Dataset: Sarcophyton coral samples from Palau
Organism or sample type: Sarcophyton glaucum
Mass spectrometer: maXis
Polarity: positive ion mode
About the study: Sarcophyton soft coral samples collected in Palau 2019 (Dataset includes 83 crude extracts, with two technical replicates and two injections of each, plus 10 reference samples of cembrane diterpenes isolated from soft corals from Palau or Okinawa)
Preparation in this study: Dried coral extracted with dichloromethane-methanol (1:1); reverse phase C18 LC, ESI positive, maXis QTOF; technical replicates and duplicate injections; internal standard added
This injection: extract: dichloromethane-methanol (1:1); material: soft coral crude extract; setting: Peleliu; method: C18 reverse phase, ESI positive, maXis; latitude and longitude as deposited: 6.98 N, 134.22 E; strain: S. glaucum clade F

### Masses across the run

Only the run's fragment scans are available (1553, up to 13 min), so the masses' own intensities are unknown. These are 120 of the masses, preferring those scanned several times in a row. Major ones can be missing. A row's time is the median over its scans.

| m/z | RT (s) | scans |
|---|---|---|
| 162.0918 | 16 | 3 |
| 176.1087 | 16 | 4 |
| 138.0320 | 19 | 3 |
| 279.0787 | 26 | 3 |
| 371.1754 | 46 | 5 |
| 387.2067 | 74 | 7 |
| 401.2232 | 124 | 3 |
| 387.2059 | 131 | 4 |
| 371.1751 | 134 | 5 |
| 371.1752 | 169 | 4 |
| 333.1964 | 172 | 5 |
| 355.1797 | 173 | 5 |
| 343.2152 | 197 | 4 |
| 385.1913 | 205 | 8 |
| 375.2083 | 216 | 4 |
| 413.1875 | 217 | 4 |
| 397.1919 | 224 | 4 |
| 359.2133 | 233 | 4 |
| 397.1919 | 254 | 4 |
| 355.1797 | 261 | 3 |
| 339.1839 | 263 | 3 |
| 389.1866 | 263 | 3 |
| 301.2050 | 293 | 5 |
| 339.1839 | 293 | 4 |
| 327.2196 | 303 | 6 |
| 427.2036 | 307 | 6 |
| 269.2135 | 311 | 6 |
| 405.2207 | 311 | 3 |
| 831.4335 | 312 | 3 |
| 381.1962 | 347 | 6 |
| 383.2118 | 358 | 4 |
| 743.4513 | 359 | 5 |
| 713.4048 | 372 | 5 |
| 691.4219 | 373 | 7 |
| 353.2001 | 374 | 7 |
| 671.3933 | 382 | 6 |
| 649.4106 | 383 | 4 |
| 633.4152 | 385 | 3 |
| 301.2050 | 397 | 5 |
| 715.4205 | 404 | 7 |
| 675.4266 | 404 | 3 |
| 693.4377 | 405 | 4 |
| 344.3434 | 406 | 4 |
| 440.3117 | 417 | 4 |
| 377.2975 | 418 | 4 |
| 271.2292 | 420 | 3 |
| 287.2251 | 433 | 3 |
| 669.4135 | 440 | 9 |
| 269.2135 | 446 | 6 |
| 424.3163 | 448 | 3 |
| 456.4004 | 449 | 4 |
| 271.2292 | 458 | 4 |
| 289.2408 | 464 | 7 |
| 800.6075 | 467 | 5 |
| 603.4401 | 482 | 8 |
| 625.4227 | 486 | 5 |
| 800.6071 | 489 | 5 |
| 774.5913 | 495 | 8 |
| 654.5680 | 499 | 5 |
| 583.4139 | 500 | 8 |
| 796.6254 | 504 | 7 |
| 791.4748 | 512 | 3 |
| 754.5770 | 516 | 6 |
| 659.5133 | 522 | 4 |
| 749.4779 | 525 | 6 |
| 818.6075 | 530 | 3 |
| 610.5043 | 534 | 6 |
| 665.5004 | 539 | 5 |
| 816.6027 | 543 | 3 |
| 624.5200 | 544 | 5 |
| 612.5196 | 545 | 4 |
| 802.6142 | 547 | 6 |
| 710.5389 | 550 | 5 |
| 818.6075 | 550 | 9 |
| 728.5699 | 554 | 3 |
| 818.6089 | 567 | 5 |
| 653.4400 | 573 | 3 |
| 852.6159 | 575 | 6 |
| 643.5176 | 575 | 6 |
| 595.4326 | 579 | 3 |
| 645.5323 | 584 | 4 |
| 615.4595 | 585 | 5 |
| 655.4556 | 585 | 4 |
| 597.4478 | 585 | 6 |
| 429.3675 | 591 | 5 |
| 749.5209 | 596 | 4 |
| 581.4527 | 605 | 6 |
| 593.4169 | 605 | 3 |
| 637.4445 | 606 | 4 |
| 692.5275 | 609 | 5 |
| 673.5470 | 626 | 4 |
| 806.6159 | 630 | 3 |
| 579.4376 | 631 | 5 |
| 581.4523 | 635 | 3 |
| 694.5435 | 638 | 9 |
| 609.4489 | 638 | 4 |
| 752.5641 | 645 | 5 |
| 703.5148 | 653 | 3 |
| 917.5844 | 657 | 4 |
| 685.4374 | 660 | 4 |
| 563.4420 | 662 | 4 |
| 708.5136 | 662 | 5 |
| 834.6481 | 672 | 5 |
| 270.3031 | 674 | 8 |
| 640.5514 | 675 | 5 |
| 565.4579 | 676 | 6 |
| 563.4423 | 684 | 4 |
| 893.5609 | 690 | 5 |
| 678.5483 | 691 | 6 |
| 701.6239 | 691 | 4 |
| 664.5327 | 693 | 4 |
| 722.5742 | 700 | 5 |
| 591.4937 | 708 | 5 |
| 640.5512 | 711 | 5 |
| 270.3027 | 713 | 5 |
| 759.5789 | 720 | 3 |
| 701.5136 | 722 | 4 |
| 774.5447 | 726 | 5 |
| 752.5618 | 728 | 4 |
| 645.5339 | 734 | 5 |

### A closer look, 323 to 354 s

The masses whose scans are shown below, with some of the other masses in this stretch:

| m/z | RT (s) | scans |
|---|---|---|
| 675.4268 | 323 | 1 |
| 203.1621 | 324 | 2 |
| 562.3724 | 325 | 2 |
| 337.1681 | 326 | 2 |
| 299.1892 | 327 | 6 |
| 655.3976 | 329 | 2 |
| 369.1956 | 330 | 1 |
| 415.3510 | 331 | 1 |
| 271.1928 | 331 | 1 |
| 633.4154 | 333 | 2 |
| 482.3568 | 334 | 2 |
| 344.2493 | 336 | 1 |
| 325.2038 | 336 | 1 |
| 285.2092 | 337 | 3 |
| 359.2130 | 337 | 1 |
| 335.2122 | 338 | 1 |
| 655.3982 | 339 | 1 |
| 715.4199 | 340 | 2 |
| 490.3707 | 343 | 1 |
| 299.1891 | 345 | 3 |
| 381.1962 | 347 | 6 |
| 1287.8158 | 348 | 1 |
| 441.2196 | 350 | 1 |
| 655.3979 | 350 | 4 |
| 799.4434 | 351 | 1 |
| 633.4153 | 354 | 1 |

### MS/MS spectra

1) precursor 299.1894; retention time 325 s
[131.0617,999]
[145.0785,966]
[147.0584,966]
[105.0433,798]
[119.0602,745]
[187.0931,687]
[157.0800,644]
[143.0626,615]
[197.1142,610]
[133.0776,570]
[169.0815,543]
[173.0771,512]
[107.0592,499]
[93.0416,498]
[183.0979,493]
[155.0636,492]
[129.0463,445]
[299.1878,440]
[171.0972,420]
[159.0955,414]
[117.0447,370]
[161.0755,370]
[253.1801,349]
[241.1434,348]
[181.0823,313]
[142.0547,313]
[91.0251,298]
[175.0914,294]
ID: No confident match or formula.

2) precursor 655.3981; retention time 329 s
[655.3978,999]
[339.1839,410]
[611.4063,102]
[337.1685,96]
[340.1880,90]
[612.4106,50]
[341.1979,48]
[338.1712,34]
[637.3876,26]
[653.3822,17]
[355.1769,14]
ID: C40H56NaO6+; most likely C40H56O6 as [M+Na]+. No structure assigned.

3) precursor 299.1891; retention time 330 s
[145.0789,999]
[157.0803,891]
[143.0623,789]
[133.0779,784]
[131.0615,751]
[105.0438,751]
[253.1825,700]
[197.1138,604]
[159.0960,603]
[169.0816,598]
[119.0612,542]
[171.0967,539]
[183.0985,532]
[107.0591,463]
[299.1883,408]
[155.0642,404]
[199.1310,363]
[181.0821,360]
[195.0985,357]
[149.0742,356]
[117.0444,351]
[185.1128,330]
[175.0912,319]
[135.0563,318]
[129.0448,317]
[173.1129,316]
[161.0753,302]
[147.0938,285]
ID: Neutral losses: CH2O2 to 253.1825.

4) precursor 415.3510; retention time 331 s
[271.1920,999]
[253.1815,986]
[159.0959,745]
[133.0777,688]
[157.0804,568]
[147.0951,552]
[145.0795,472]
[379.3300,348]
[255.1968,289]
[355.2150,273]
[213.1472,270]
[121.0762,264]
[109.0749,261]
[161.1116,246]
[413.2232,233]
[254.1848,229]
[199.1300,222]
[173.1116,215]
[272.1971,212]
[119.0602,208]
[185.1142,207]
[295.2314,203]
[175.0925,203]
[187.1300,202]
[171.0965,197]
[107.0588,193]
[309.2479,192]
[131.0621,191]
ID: Neutral losses: 2 H2O to 379.3300. By mass alone: 121.0762 C7H9N2+, 119.0602 C7H7N2+.

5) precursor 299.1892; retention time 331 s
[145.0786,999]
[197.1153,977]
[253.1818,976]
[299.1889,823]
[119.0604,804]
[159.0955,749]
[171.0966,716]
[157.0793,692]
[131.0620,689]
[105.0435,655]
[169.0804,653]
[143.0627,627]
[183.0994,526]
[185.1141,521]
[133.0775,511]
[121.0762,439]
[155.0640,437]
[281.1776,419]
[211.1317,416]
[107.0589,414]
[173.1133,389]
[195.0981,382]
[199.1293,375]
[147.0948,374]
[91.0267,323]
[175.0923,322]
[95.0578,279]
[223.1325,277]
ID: Neutral losses: H2O to 281.1776. By mass alone: 121.0762 C7H9N2+.

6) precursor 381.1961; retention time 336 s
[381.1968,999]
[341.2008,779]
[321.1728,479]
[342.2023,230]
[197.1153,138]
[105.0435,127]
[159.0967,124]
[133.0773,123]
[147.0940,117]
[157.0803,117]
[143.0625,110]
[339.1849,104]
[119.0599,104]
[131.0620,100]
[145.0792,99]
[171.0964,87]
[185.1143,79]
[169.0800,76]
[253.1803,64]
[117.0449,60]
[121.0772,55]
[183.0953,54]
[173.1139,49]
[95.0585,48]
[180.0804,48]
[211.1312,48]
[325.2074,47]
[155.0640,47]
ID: Ion formula probably C19H22FN8+. A better scan would help confirm this.

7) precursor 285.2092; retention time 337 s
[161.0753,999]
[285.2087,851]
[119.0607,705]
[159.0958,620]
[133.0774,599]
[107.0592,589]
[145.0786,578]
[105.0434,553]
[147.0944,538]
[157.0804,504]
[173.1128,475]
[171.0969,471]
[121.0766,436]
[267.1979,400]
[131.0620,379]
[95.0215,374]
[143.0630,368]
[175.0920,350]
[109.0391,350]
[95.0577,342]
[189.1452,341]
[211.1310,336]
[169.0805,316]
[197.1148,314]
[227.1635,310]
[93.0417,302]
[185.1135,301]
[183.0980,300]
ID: Neutral losses: H2O to 267.1979. By mass alone: 119.0607 C7H7N2+.

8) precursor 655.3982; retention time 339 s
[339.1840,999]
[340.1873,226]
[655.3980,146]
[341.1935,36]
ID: The ion is C40H56NaO6+. Much of the strong signal is not assigned to this ion.

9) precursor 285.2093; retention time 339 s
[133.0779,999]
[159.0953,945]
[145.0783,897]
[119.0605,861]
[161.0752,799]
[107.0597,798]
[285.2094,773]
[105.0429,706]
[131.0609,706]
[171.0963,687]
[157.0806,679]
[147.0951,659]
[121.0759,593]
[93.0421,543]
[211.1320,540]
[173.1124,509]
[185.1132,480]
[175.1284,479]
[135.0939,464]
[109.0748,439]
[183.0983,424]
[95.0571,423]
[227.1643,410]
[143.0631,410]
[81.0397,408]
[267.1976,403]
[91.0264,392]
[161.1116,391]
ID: Neutral losses: H2O to 267.1976. By mass alone: 131.0609 C8H7N2+, 119.0605 C7H7N2+.

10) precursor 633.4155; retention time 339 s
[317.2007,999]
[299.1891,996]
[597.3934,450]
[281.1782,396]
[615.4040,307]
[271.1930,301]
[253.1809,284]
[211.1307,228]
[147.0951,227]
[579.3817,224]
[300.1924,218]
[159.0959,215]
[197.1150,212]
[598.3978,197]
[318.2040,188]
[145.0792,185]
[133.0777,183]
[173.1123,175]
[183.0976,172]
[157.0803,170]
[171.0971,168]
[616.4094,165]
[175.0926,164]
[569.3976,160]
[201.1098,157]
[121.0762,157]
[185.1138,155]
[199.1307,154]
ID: The ion is C40H57O6+. Another ion of the same compound would help confirm this. Much of the strong signal is not assigned to this ion.

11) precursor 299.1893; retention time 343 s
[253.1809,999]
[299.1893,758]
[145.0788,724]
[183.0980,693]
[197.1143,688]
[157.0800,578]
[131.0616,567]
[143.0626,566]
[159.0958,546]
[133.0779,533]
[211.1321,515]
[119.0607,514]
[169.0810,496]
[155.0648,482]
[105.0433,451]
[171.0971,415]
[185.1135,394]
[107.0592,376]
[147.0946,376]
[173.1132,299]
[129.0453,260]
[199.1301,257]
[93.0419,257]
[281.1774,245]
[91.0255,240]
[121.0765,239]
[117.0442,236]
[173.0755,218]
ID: Neutral losses: H2O to 281.1774. By mass alone: 121.0765 C7H9N2+.

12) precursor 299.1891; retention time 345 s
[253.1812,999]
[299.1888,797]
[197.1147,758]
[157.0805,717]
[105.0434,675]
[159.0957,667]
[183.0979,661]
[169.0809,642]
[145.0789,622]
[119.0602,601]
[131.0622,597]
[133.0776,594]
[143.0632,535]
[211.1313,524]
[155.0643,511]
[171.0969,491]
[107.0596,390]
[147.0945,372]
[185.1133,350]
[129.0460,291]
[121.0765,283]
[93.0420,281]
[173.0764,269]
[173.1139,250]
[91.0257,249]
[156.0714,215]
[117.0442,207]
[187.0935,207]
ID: By mass alone: 121.0765 C7H9N2+.

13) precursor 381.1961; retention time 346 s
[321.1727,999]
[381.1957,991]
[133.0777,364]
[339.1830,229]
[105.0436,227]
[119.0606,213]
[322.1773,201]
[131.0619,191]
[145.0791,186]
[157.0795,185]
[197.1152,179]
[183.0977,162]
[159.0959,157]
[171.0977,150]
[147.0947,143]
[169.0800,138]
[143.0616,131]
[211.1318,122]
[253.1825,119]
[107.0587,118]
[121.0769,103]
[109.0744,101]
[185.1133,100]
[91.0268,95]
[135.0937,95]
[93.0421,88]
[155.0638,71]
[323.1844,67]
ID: By mass alone: 119.0606 C7H7N2+.

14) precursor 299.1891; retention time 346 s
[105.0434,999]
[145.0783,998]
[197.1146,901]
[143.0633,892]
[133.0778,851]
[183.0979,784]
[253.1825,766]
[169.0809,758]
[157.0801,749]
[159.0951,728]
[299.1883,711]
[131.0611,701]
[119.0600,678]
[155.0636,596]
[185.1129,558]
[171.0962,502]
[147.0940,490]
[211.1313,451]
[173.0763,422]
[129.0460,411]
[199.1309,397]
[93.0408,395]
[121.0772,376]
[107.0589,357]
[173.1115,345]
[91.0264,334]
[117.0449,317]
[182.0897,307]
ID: Neutral losses: CH2O2 to 253.1825.

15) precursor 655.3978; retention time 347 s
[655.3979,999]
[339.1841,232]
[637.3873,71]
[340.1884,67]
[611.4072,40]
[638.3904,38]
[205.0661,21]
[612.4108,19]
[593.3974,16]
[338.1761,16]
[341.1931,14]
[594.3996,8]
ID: C40H56NaO6+; most likely C40H56O6 as [M+Na]+. No structure assigned.

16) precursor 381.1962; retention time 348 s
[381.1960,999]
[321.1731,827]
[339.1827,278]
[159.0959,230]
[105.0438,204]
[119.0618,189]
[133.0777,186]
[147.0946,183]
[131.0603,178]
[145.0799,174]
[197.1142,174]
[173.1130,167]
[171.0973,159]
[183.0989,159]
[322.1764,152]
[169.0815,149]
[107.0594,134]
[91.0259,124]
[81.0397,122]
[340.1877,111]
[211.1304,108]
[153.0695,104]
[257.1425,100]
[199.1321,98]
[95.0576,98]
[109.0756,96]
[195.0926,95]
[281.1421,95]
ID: By mass alone: 131.0603 C8H7N2+, 109.0756 C6H9N2+.

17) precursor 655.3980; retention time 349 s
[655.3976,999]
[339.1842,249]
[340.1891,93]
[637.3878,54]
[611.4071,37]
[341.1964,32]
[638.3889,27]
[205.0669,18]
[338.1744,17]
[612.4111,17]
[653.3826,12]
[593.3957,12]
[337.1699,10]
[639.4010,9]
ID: C40H56NaO6+; most likely C40H56O6 as [M+Na]+. No structure assigned.

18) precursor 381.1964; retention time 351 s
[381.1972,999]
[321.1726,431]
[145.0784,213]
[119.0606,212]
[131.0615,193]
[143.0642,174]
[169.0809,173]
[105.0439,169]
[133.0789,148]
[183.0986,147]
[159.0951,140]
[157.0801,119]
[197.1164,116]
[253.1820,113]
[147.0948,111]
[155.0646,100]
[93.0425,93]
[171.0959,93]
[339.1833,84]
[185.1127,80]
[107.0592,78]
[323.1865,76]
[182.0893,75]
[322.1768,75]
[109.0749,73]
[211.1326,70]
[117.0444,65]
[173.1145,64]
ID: By mass alone: 119.0606 C7H7N2+, 117.0444 C7H5N2+.

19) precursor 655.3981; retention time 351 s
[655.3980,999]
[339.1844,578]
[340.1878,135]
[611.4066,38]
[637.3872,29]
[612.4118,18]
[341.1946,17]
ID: C40H56NaO6+; most likely C40H56O6 as [M+Na]+. No structure assigned.

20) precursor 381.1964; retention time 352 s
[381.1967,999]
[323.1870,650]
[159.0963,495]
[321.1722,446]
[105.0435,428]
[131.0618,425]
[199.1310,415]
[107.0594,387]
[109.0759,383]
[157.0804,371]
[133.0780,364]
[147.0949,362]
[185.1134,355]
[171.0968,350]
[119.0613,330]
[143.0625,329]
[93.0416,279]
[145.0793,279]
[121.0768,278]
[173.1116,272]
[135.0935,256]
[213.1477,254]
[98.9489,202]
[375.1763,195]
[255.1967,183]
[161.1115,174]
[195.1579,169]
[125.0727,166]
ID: By mass alone: 109.0759 C6H9N2+.

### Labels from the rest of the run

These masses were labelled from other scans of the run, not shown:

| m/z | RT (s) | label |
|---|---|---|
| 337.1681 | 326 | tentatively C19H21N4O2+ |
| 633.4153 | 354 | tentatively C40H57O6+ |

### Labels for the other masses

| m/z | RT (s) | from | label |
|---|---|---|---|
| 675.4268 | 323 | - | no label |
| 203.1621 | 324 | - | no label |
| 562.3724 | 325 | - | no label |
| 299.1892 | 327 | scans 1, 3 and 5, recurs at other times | no label (perhaps background, or a peak's tail) |
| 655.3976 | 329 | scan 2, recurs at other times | probably C40H56O6 [M+Na]+ (perhaps background, or a peak's tail) |
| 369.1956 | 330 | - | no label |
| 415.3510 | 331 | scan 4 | no label |
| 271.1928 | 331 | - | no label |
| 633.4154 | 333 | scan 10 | probably C40H57O6+ (the spectrum may be mixed) |
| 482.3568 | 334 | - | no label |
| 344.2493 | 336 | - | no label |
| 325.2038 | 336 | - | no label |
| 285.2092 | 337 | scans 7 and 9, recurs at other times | no label (perhaps background, or a peak's tail) |
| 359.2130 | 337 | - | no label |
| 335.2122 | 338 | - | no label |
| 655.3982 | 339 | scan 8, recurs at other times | probably C40H56NaO6+ (the spectrum may be mixed) (perhaps background, or a peak's tail) |
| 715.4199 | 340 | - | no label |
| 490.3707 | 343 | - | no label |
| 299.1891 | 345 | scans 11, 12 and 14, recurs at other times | no label (perhaps background, or a peak's tail) |
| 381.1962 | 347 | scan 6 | tentatively C19H22FN8+ |
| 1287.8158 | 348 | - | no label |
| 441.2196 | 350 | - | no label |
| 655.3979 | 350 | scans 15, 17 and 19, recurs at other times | probably C40H56O6 [M+Na]+ (perhaps background, or a peak's tail) |
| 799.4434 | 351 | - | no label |